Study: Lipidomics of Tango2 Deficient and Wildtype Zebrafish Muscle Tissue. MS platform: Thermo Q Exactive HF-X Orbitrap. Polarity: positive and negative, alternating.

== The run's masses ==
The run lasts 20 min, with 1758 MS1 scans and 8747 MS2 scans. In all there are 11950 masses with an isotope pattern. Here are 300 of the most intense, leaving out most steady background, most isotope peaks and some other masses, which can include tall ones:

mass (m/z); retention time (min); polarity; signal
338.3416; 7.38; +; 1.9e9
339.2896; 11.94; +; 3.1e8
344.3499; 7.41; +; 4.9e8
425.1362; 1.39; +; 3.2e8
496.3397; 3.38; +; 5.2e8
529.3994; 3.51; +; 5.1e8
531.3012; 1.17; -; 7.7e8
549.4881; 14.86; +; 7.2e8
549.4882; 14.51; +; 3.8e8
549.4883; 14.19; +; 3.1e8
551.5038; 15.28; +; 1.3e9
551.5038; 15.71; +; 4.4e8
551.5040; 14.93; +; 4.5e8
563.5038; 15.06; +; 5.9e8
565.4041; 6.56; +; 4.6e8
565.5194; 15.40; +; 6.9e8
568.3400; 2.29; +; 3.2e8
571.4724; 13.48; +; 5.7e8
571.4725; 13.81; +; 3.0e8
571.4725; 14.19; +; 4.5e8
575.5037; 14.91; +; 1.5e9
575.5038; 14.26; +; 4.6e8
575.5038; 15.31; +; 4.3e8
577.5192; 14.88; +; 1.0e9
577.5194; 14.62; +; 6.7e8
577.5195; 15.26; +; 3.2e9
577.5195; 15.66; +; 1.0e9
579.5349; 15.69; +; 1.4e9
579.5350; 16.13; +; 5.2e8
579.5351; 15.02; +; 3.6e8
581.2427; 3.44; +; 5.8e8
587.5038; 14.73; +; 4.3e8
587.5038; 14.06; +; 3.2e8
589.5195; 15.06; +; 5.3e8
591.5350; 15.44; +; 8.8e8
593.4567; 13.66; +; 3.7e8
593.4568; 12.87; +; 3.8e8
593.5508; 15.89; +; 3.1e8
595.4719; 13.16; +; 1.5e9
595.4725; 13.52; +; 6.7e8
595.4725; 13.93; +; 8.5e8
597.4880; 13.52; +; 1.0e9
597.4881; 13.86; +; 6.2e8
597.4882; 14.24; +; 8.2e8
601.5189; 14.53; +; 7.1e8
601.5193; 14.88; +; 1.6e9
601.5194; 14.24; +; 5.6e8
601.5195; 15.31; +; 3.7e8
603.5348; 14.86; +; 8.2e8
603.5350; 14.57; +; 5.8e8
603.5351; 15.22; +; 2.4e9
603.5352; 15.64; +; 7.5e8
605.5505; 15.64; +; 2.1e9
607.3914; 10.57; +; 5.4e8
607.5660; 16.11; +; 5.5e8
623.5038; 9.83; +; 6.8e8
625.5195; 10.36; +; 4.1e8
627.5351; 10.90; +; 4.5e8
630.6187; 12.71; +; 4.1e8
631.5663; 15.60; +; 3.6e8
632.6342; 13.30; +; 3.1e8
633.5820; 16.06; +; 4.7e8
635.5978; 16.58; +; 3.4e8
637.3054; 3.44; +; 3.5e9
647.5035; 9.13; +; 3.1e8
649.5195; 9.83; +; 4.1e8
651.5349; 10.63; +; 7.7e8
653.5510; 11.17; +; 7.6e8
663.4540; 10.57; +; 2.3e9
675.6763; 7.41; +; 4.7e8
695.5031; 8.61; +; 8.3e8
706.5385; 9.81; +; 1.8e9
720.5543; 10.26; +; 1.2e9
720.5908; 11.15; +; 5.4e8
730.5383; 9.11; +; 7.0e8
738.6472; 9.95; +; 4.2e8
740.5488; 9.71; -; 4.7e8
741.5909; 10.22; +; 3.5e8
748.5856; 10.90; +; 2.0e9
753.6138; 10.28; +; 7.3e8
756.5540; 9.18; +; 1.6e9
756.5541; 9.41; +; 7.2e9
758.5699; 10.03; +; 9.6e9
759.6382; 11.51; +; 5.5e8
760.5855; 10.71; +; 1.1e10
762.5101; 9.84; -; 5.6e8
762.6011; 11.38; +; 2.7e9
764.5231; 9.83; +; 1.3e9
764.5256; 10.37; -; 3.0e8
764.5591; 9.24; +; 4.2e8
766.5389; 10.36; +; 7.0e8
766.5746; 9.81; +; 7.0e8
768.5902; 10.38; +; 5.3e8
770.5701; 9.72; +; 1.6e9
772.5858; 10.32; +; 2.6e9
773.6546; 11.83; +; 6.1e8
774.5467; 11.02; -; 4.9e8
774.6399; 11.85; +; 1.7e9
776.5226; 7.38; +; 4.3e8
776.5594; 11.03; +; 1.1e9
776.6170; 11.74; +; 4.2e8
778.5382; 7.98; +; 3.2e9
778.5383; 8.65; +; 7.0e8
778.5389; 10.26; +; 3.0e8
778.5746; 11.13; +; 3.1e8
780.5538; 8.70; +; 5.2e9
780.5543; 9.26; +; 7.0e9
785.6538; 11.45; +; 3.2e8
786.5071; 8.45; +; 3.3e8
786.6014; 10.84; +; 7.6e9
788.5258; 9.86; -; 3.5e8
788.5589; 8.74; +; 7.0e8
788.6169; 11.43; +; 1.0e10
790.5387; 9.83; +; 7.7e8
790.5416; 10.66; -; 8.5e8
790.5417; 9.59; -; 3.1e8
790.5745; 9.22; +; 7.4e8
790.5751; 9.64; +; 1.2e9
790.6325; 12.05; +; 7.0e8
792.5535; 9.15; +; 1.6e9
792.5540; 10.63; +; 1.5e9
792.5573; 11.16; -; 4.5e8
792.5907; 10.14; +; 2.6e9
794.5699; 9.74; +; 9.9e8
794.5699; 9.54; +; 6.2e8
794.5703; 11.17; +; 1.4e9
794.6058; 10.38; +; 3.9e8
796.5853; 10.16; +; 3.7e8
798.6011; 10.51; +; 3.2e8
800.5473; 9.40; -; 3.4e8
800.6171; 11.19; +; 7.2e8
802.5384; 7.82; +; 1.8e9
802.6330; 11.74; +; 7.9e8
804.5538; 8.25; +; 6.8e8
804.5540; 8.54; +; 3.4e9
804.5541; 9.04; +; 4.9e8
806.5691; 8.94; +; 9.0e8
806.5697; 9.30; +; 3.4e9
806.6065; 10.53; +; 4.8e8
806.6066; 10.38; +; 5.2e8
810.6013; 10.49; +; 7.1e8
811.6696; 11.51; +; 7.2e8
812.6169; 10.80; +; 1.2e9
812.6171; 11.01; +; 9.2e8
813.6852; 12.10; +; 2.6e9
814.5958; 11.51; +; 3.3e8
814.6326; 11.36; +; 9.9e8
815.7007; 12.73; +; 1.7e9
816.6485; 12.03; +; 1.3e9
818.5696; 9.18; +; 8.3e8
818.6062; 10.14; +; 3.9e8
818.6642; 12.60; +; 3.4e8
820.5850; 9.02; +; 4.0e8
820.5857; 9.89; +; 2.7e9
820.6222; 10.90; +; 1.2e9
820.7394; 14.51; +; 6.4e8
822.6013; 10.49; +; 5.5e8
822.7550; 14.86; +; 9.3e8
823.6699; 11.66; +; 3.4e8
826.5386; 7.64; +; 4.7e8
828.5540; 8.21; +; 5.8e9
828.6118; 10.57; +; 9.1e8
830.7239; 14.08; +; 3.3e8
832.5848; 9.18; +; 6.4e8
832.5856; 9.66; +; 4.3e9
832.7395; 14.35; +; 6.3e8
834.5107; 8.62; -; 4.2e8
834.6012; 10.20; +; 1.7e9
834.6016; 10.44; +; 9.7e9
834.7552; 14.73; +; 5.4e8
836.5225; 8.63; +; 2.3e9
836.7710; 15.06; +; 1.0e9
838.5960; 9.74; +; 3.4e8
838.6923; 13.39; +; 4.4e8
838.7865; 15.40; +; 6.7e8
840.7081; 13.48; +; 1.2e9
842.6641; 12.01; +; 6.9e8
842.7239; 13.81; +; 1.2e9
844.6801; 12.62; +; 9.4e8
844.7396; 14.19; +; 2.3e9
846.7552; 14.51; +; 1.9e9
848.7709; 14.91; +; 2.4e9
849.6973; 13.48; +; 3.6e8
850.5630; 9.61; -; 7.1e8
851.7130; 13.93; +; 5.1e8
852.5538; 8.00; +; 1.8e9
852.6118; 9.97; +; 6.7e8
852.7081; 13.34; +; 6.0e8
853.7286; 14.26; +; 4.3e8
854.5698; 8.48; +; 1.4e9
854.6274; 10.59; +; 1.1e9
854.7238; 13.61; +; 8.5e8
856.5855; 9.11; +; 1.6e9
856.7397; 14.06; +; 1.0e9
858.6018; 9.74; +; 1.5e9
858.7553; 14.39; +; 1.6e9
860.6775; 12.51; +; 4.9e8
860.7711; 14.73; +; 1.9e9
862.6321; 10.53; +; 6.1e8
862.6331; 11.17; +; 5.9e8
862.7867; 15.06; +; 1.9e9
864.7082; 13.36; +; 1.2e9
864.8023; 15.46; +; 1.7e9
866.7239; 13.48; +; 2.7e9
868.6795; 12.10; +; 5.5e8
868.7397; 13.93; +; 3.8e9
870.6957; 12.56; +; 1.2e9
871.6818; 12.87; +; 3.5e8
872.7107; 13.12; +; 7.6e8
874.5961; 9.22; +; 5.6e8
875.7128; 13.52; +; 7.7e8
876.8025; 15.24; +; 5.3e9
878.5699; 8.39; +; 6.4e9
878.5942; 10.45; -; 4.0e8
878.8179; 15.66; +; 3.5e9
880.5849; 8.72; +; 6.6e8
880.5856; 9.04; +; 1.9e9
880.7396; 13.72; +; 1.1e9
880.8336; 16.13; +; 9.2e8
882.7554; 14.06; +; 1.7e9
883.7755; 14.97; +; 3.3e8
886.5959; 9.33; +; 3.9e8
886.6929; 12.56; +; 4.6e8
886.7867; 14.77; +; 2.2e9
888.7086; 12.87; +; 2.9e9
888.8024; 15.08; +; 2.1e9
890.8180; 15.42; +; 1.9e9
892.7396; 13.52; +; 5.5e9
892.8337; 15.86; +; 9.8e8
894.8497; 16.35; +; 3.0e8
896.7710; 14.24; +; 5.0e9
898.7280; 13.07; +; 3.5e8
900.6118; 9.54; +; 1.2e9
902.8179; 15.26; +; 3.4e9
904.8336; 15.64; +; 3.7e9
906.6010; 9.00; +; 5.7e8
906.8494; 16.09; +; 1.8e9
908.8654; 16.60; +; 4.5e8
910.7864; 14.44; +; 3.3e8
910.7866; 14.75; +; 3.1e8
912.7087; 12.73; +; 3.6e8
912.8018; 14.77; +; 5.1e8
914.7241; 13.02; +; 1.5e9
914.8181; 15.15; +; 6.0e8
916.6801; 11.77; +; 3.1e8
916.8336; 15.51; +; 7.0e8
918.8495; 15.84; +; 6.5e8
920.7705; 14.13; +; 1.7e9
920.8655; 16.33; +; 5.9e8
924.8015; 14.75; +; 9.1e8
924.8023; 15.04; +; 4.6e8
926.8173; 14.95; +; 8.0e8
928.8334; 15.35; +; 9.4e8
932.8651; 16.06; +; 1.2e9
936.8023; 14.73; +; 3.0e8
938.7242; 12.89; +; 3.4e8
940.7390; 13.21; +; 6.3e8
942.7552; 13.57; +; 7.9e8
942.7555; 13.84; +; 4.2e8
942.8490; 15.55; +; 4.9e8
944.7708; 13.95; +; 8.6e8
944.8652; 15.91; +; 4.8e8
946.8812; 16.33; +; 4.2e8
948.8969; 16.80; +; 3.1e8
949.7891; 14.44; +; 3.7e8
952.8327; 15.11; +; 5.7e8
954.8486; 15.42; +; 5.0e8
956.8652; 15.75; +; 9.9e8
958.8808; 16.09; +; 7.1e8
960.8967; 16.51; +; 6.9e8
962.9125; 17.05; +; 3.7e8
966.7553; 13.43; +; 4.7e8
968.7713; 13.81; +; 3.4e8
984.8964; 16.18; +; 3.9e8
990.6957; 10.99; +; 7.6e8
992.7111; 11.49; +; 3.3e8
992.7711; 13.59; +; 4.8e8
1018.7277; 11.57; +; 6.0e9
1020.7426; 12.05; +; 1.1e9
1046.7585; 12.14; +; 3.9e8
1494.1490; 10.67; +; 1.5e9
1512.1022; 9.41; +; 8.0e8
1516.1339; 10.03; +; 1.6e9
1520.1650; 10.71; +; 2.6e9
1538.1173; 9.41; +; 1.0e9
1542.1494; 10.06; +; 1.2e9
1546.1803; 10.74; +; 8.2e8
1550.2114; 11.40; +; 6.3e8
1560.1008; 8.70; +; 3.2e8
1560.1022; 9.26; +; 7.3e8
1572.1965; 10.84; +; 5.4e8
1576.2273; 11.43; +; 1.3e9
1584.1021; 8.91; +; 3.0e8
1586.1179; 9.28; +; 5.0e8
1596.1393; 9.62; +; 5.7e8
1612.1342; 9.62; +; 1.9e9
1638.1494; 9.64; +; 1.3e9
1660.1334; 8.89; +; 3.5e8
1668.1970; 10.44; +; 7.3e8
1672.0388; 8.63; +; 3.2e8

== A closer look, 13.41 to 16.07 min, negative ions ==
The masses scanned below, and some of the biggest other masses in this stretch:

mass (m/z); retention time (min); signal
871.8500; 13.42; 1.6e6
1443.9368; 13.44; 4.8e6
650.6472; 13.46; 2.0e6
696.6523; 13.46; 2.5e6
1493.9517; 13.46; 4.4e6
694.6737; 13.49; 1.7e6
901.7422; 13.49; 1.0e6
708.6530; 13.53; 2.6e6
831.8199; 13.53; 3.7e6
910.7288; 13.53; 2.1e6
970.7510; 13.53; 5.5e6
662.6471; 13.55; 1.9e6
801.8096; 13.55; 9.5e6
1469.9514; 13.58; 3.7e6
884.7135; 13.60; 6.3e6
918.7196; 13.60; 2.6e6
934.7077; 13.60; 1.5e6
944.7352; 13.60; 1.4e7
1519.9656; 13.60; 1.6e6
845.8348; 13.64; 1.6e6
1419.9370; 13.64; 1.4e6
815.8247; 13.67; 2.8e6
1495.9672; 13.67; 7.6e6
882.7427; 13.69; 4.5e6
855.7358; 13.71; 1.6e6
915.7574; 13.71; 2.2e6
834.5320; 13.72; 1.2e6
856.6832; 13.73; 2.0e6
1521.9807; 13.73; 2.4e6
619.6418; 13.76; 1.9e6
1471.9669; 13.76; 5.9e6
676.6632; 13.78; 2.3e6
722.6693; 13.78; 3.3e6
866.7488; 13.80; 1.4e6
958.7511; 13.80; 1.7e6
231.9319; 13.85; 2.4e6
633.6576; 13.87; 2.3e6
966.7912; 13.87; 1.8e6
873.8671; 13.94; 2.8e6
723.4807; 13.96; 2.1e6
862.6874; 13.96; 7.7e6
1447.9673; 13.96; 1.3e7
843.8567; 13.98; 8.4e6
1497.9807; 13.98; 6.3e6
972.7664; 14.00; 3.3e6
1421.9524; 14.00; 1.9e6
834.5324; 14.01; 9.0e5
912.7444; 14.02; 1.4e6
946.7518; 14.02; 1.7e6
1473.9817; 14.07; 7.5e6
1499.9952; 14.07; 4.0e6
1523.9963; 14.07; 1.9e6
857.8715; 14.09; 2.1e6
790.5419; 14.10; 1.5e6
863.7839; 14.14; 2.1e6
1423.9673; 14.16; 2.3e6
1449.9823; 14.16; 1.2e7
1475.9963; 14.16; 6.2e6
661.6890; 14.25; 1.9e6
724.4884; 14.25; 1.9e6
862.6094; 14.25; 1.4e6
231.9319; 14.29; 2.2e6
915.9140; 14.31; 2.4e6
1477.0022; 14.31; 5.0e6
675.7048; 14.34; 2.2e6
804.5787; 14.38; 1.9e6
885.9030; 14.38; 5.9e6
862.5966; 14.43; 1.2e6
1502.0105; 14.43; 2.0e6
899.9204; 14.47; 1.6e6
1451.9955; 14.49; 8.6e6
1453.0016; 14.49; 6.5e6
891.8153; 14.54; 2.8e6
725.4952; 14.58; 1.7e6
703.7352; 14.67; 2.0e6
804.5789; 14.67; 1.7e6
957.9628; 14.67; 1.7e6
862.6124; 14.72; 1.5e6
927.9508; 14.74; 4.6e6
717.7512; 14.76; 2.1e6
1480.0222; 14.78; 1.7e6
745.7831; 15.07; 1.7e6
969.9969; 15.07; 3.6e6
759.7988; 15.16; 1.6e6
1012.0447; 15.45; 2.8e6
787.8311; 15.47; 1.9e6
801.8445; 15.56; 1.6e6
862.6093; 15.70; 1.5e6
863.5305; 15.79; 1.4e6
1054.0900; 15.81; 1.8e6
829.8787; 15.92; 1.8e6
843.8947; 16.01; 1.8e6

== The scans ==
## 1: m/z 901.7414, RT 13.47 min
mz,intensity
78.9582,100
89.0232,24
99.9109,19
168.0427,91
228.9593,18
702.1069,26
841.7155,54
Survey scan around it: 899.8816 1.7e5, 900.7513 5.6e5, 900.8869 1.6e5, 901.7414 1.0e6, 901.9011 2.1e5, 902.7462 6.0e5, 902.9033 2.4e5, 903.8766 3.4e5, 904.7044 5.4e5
SM 45:1;O2, C50H101N2O6P, [M+HCOO]-; sphingomyelin by its class-specific fragments.
Assigned peaks:
168.0427: C8H8O4-•

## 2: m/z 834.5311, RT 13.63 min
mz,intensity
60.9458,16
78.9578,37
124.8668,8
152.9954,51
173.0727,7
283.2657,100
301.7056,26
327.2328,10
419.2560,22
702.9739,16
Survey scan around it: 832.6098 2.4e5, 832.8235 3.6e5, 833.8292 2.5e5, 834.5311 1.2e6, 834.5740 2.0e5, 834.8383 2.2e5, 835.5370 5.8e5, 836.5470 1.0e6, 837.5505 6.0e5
Tentative composition C46H77NO10P-. This scan alone may not settle the call.

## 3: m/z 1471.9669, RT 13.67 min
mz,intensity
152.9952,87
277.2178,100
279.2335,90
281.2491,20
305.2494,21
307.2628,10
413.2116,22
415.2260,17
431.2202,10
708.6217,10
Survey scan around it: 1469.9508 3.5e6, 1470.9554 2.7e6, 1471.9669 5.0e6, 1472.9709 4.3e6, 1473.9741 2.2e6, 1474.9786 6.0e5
Tentative composition C83H141O17P2-.
Assigned peaks:
415.2260: C21H36O6P-
413.2116: C21H34O6P-
305.2494: C20H33O2-
281.2491: C18H33O2-
279.2335: C18H31O2-
277.2178: C18H29O2-

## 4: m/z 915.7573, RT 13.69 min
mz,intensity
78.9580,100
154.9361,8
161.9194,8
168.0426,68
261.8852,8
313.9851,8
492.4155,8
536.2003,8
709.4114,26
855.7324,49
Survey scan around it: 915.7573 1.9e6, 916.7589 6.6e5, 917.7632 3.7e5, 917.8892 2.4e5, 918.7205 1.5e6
sphingomyelin; SM 46:1;O2; C51H103N2O6P; [M+HCOO]-. Only the total of carbons and double bonds is known.
Assigned peaks:
168.0426: C8H8O4-•

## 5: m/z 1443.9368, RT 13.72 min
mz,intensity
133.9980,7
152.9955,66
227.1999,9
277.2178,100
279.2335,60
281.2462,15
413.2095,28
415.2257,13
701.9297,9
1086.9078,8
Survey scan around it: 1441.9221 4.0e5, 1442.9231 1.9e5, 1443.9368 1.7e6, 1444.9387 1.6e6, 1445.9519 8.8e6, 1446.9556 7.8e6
Ion C81H137O17P2-, likely [M-H]- of C81H138O17P2; structure open.
Assigned peaks:
279.2335: C18H31O2-
277.2178: C18H29O2-

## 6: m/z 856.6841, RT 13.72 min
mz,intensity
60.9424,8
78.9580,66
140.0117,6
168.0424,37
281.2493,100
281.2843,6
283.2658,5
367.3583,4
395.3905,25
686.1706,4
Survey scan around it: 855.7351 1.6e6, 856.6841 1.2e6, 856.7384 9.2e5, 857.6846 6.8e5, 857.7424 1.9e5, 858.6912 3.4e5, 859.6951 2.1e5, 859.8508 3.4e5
The fragments point to phosphatidylethanolamine: PE 18:1_26:0, C49H96NO8P, [M-H]-.
Assigned peaks:
395.3905: C26H51O2-
283.2658: C18H35O2-
281.2493: C18H33O2-
140.0117: C2H7NO4P-

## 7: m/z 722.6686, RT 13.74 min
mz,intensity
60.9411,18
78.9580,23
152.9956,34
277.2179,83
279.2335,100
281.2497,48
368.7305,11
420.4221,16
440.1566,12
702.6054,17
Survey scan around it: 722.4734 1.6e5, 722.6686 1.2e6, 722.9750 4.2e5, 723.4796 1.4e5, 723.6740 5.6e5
The ion is C45H88NO5-. Class: Sphingolipids. This ion alone may not settle the call.
Assigned peaks:
420.4221: C28H54NO-
281.2497: C18H33O2-
279.2335: C18H31O2-
277.2179: C18H29O2-

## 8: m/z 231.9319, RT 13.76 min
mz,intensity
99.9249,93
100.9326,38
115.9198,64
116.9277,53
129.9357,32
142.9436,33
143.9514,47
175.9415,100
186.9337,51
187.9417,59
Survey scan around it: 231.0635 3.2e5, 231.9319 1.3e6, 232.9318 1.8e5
Likely inorganic or metal-containing ion.

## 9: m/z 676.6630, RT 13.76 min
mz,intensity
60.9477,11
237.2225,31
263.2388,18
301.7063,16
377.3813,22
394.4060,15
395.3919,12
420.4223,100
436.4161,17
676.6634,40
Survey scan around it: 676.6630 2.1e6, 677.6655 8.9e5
Tentatively the lipid Cer 44:1;O2 (C44H87NO3, [M-H]-).
Assigned peaks:
676.6634: C44H86NO3- (precursor)
420.4223: C28H54NO-
395.3919: C26H51O2-
394.4060: C26H52NO-
377.3813: C26H49O-
263.2388: C18H31O-
237.2225: C16H29O-

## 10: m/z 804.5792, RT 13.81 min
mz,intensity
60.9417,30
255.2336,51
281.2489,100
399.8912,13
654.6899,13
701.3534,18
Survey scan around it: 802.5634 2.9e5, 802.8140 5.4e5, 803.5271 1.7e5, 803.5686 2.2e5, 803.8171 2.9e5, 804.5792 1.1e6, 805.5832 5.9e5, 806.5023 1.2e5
Probably PC 34:1, C42H82NO8P, as [M+HCOO]-. This scan alone may not settle the call.
Assigned peaks:
281.2489: C18H33O2-
255.2336: C16H31O2-

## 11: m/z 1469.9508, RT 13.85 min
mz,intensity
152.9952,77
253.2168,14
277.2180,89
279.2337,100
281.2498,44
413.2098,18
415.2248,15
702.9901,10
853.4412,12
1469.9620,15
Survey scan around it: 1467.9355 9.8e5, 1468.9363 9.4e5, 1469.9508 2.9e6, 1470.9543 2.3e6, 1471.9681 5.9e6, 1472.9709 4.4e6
Tentatively the lipid CL 72:8 (C81H142O17P2, [M+Na-2H]-). This ion alone may not settle the call.
Assigned peaks:
1469.9620: C81H140NaO17P2- (precursor)
415.2248: C19H37NaO6P-
413.2098: C19H35NaO6P-
281.2498: C18H33O2-
279.2337: C18H31O2-
277.2180: C18H29O2-
253.2168: C14H30NaO2-

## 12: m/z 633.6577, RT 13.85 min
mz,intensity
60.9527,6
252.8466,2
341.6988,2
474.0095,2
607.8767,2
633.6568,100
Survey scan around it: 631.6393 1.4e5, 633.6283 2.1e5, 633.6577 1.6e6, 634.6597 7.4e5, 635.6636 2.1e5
Likely inorganic or metal-containing ion.

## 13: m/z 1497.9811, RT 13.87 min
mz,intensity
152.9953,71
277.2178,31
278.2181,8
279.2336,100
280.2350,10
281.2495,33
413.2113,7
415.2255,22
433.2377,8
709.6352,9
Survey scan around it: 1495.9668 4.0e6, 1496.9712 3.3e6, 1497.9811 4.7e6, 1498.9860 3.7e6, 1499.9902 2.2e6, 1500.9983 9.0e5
Tentative composition C85H143O17P2-.
Assigned peaks:
433.2377: C21H38O7P-
413.2113: C21H34O6P-
281.2495: C18H33O2-
279.2336: C18H31O2-
277.2178: C18H29O2-

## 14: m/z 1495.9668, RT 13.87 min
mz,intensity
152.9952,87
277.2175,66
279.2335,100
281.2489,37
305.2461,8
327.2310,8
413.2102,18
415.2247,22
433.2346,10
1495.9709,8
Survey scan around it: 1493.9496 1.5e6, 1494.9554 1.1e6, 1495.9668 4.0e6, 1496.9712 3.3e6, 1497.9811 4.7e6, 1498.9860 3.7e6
Tentative composition C85H141O17P2-.

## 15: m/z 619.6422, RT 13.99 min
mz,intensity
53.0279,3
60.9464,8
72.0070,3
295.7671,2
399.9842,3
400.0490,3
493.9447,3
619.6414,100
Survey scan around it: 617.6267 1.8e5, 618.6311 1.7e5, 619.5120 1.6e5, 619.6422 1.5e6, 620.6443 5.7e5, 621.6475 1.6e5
Likely inorganic or metal-containing ion.

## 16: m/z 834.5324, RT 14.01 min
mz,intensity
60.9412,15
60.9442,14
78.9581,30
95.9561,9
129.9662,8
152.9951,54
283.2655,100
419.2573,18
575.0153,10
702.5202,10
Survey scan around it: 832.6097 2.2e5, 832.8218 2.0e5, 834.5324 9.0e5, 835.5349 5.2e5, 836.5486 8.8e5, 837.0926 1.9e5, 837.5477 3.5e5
Tentative composition C46H77NO10P-. This scan alone may not settle the call.

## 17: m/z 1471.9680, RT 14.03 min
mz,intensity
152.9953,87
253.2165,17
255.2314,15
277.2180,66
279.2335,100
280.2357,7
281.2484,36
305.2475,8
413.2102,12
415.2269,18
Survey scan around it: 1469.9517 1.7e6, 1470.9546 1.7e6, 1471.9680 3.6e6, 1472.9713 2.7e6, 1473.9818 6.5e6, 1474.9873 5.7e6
Tentative composition C83H141O17P2-.
Assigned peaks:
415.2269: C21H36O6P-
413.2102: C21H34O6P-
279.2335: C18H31O2-
277.2180: C18H29O2-

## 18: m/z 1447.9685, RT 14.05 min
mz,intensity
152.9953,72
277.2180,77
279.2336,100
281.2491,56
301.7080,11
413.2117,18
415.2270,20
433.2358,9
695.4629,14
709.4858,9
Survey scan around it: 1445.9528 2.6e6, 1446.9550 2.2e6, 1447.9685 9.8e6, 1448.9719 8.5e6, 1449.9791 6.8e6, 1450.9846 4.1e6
Ion C81H141O17P2-, likely [M-H]- of C81H142O17P2; structure open. Class: Glycerophospholipids.
Assigned peaks:
415.2270: C21H36O6P-
413.2117: C21H34O6P-
281.2491: C18H33O2-
279.2336: C18H31O2-
277.2180: C18H29O2-

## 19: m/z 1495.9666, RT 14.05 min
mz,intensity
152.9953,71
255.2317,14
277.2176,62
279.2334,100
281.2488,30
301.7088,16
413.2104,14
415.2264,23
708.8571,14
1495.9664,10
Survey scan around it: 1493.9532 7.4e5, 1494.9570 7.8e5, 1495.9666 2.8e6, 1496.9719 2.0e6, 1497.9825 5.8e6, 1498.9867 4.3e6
Tentative composition C83H142NaO17P2-. This ion alone may not settle the call.
Assigned peaks:
1495.9664: C83H142NaO17P2- (precursor)
281.2488: C18H33O2-
279.2334: C18H31O2-
277.2176: C18H29O2-

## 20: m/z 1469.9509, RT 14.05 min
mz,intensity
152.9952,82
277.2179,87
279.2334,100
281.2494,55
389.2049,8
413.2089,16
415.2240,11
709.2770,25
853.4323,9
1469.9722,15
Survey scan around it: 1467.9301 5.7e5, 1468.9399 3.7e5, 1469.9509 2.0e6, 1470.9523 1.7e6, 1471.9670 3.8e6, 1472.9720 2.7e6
Tentatively the lipid CL 72:8 (C81H142O17P2, [M+Na-2H]-). This ion alone may not settle the call.
Assigned peaks:
415.2240: C19H37NaO6P-
413.2089: C19H35NaO6P-
281.2494: C18H33O2-
279.2334: C18H31O2-
277.2179: C18H29O2-

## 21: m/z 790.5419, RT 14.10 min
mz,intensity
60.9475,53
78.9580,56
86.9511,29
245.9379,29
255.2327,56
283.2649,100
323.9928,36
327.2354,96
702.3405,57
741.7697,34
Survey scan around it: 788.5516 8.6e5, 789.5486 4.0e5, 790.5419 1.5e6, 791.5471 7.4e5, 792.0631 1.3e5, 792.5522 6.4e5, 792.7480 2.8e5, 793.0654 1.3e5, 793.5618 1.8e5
Ion C45H77NO8P-, likely [M-H]- of C45H78NO8P; structure open.

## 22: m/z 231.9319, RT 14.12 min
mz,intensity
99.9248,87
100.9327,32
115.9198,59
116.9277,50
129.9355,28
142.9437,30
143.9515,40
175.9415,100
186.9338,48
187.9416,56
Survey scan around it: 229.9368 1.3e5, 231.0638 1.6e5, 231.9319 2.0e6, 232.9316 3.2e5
Likely inorganic or metal-containing ion.

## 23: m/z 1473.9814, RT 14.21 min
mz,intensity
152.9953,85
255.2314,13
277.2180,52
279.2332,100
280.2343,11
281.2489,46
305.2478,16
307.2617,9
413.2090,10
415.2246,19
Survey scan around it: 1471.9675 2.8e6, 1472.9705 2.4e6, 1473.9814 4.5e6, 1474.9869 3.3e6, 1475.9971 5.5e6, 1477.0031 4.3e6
Ion C83H143O17P2-, likely [M-H]- of C83H144O17P2; structure open.
Assigned peaks:
281.2489: C18H33O2-
279.2332: C18H31O2-
277.2180: C18H29O2-

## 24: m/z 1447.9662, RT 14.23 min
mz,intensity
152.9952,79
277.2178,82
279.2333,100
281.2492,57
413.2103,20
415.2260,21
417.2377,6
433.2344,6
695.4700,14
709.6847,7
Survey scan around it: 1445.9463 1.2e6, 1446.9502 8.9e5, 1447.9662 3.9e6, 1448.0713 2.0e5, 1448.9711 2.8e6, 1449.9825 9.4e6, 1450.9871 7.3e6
Ion C81H141O17P2-, likely [M-H]- of C81H142O17P2; structure open. Class: Glycerophospholipids.
Assigned peaks:
415.2260: C21H36O6P-
413.2103: C21H34O6P-
281.2492: C18H33O2-
279.2333: C18H31O2-
277.2178: C18H29O2-

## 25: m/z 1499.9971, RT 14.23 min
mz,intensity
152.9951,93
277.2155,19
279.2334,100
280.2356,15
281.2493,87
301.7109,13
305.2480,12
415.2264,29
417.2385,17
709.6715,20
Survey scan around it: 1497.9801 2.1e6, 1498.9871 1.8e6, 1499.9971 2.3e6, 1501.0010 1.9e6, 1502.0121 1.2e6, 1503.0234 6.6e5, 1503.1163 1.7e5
Tentative composition C85H145O17P2-.
Assigned peaks:
415.2264: C21H36O6P-
281.2493: C18H33O2-
279.2334: C18H31O2-

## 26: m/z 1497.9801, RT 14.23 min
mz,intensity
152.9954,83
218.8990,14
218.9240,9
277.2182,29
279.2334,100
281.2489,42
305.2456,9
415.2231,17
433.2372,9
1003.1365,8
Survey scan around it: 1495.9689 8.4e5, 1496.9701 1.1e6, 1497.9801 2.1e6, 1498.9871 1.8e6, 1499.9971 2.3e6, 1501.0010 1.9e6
Tentative composition C83H144NaO17P2-. This ion alone may not settle the call.
Assigned peaks:
281.2489: C18H33O2-
279.2334: C18H31O2-
277.2182: C18H29O2-
218.9240: C3H2NaO6P2-

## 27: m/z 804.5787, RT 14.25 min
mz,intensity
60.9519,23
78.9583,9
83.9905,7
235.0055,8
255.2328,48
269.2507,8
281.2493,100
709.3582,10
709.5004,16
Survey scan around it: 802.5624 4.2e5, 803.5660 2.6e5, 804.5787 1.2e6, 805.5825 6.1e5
Probably PC 34:1, C42H82NO8P, as [M+HCOO]-.
Assigned peaks:
281.2493: C18H33O2-
269.2507: C17H33O2-

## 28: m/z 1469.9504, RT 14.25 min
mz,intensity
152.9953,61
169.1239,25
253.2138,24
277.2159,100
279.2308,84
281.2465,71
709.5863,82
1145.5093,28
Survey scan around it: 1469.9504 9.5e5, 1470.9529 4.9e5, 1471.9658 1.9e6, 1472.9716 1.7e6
Tentative composition C81H140NaO17P2-. This ion alone may not settle the call.

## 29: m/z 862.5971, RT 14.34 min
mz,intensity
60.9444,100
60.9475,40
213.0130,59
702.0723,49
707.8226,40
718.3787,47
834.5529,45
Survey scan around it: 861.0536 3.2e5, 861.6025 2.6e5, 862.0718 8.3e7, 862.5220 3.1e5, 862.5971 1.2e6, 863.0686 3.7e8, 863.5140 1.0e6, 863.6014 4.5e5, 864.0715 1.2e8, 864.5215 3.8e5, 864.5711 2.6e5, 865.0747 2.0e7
Tentative composition C49H85NO9P-. The spectrum may be mixed.

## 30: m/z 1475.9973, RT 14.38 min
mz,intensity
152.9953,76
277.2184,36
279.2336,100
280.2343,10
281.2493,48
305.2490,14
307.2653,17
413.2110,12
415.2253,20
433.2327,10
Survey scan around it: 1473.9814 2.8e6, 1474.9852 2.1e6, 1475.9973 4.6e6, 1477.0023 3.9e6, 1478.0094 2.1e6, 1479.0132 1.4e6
Ion C83H145O17P2-, likely [M-H]- of C83H146O17P2; structure open. Class: Glycerophospholipids.
Assigned peaks:
413.2110: C21H34O6P-
307.2653: C20H35O2-
305.2490: C20H33O2-
281.2493: C18H33O2-
279.2336: C18H31O2-
277.2184: C18H29O2-

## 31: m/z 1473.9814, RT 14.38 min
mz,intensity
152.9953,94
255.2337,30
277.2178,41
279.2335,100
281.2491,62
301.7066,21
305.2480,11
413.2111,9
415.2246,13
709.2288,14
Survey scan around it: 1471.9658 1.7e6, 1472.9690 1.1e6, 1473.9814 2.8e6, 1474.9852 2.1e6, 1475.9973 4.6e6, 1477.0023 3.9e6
Tentative composition C83H143O17P2-.
Assigned peaks:
413.2111: C21H34O6P-
281.2491: C18H33O2-
279.2335: C18H31O2-
277.2178: C18H29O2-
255.2337: C16H31O2-

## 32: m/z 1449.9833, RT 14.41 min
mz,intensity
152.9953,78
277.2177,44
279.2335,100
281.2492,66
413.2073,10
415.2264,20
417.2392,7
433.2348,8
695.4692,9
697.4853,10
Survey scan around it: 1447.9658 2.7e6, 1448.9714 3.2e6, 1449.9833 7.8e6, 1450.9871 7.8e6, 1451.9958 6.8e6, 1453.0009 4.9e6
Ion C81H143O17P2-, likely [M-H]- of C81H144O17P2; structure open.
Assigned peaks:
415.2264: C21H36O6P-
281.2492: C18H33O2-
279.2335: C18H31O2-
277.2177: C18H29O2-

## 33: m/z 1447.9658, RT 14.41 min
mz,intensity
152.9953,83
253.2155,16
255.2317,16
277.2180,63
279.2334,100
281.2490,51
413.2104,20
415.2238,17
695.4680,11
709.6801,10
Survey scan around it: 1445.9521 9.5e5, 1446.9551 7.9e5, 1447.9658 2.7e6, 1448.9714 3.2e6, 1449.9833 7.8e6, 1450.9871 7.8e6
Ion C81H141O17P2-, likely [M-H]- of C81H142O17P2; structure open.
Assigned peaks:
413.2104: C21H34O6P-
281.2490: C18H33O2-
279.2334: C18H31O2-
277.2180: C18H29O2-

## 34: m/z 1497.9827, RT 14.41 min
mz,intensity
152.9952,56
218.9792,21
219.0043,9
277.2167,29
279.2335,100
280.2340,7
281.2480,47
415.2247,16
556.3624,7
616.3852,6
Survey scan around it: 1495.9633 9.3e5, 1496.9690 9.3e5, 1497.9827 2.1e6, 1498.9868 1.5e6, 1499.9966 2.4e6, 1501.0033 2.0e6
Tentative composition C83H144NaO17P2-. This ion alone may not settle the call.
Assigned peaks:
415.2247: C19H37NaO6P-
281.2480: C16H34NaO2-
279.2335: C18H31O2-
277.2167: C16H30NaO2-
219.0043: C5H9NaO6P-

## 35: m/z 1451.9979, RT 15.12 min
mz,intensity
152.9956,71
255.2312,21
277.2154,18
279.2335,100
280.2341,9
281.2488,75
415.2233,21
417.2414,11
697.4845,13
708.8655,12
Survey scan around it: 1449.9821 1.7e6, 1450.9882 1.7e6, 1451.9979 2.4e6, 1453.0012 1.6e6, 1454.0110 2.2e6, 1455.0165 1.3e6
Tentative composition C81H145O17P2-.
Assigned peaks:
281.2488: C18H33O2-
279.2335: C18H31O2-
152.9956: C3H6O5P-

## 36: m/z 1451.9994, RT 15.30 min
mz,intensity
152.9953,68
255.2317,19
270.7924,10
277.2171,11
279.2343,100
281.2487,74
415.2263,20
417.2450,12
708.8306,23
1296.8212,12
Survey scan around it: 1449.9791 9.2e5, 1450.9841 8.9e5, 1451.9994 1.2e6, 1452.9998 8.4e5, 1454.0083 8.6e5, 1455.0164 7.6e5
Tentative composition C81H145O17P2-.

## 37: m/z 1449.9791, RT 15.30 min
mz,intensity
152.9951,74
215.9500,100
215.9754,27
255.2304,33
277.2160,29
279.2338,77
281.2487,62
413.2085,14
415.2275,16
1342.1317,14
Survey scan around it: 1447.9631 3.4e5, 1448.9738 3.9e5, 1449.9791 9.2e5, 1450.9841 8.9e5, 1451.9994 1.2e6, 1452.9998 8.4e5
Ion C81H143O17P2-, likely [M-H]- of C81H144O17P2; structure open.

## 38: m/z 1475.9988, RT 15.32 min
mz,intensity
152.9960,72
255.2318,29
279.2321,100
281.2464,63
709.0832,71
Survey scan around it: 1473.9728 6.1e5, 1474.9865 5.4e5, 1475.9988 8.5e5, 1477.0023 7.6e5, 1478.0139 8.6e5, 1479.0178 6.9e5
Tentative composition C83H145O17P2-.

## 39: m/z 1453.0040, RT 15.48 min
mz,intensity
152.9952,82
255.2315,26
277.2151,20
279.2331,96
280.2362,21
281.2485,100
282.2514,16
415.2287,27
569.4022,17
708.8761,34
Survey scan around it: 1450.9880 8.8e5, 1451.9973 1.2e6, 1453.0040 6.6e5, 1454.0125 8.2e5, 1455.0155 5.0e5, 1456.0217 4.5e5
Tentative composition C81H145O17P2-. What was isolated is the M+1 isotope of that ion.

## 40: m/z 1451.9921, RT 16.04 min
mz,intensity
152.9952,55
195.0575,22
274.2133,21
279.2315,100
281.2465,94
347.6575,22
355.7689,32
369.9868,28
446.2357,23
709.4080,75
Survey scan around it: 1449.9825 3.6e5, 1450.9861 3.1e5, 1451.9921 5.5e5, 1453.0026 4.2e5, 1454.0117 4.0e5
Tentative composition C81H145O17P2-. This scan alone may not settle the call.

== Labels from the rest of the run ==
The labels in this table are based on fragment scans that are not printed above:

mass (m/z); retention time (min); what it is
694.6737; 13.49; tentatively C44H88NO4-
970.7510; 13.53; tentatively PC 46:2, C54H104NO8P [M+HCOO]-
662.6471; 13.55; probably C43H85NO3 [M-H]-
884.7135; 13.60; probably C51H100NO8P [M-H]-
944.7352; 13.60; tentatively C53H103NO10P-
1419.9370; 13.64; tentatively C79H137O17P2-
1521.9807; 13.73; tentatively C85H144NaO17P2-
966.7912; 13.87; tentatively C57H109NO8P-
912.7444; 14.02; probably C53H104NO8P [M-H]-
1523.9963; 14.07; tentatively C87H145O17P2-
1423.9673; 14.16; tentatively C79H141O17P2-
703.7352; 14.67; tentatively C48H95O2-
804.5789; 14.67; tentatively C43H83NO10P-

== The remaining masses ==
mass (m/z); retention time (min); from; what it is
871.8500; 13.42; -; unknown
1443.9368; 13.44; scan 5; probably C81H138O17P2 [M-H]-
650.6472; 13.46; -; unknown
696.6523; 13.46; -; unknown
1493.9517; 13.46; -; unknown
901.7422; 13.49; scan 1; SM 45:1;O2, C50H101N2O6P [M+HCOO]-
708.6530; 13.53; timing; probably [M+HCOO]- of the molecule that gives 662.6471 (C43H85NO3)
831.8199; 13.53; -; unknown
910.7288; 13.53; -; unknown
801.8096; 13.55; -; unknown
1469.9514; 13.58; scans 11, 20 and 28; tentatively CL 72:8, C81H142O17P2 [M+Na-2H]-
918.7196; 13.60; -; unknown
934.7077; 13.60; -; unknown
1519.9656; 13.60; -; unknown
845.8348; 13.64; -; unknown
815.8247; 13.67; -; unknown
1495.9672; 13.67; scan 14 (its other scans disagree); tentatively C85H141O17P2-
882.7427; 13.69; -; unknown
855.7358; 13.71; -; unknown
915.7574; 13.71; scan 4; SM 46:1;O2, C51H103N2O6P [M+HCOO]-
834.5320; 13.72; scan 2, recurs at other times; tentatively C46H77NO10P- (perhaps background, or a peak's tail)
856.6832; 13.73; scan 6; PE 18:1_26:0, C49H96NO8P [M-H]-
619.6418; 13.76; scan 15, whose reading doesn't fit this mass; unknown
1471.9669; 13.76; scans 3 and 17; tentatively C83H141O17P2-
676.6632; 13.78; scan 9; tentatively Cer 44:1;O2, C44H87NO3 [M-H]-
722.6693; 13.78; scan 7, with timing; probably [M+HCOO]- of the molecule that gives 676.6632 (tentatively Cer 44:1;O2)
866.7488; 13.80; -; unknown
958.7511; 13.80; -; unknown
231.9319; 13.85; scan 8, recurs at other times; probably an inorganic or metal-containing ion (perhaps background, or a peak's tail)
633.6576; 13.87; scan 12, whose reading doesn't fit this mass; unknown
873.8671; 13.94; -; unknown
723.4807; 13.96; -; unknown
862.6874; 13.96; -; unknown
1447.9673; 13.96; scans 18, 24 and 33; probably C81H142O17P2 [M-H]-
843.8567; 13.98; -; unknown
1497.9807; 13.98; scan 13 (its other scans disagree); tentatively C85H143O17P2-
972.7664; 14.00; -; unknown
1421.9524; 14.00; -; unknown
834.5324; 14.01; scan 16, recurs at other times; tentatively C46H77NO10P- (perhaps background, or a peak's tail)
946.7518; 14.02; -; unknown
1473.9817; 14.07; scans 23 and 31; probably C83H144O17P2 [M-H]-
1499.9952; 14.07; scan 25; tentatively C85H145O17P2-
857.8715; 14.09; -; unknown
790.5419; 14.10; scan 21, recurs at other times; probably C45H78NO8P [M-H]- (perhaps background, or a peak's tail)
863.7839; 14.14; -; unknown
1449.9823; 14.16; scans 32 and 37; probably C81H144O17P2 [M-H]-
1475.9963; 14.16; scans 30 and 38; probably C83H146O17P2 [M-H]-
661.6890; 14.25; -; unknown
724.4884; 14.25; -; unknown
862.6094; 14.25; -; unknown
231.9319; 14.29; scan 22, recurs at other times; probably an inorganic or metal-containing ion (perhaps background, or a peak's tail)
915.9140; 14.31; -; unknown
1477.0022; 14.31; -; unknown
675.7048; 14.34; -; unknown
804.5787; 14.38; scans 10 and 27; likely PC 34:1, C42H82NO8P [M+HCOO]-
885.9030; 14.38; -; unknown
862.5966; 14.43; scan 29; tentatively C49H85NO9P- (the spectrum may be mixed)
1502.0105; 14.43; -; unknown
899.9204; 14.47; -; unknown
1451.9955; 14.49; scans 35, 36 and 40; tentatively C81H145O17P2-
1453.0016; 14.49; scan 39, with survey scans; probably an isotope peak of 1451.9955
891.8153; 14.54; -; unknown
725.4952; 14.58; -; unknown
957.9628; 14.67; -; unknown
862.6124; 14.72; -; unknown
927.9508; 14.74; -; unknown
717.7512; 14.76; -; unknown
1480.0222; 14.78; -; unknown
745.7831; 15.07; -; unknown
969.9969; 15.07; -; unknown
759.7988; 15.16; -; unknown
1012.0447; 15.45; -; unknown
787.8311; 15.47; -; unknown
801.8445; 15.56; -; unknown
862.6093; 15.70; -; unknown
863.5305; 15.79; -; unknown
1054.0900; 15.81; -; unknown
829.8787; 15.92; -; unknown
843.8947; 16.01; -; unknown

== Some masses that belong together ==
- At 13.55 min, 2 masses probably come from one molecule, C43H85NO3: 662.6471 [M-H]- and 708.6530 [M+HCOO]-.
- At 13.78 min, 2 masses probably come from one molecule, tentatively Cer 44:1;O2 (C44H87NO3): 676.6632 [M-H]- and 722.6693 [M+HCOO]-.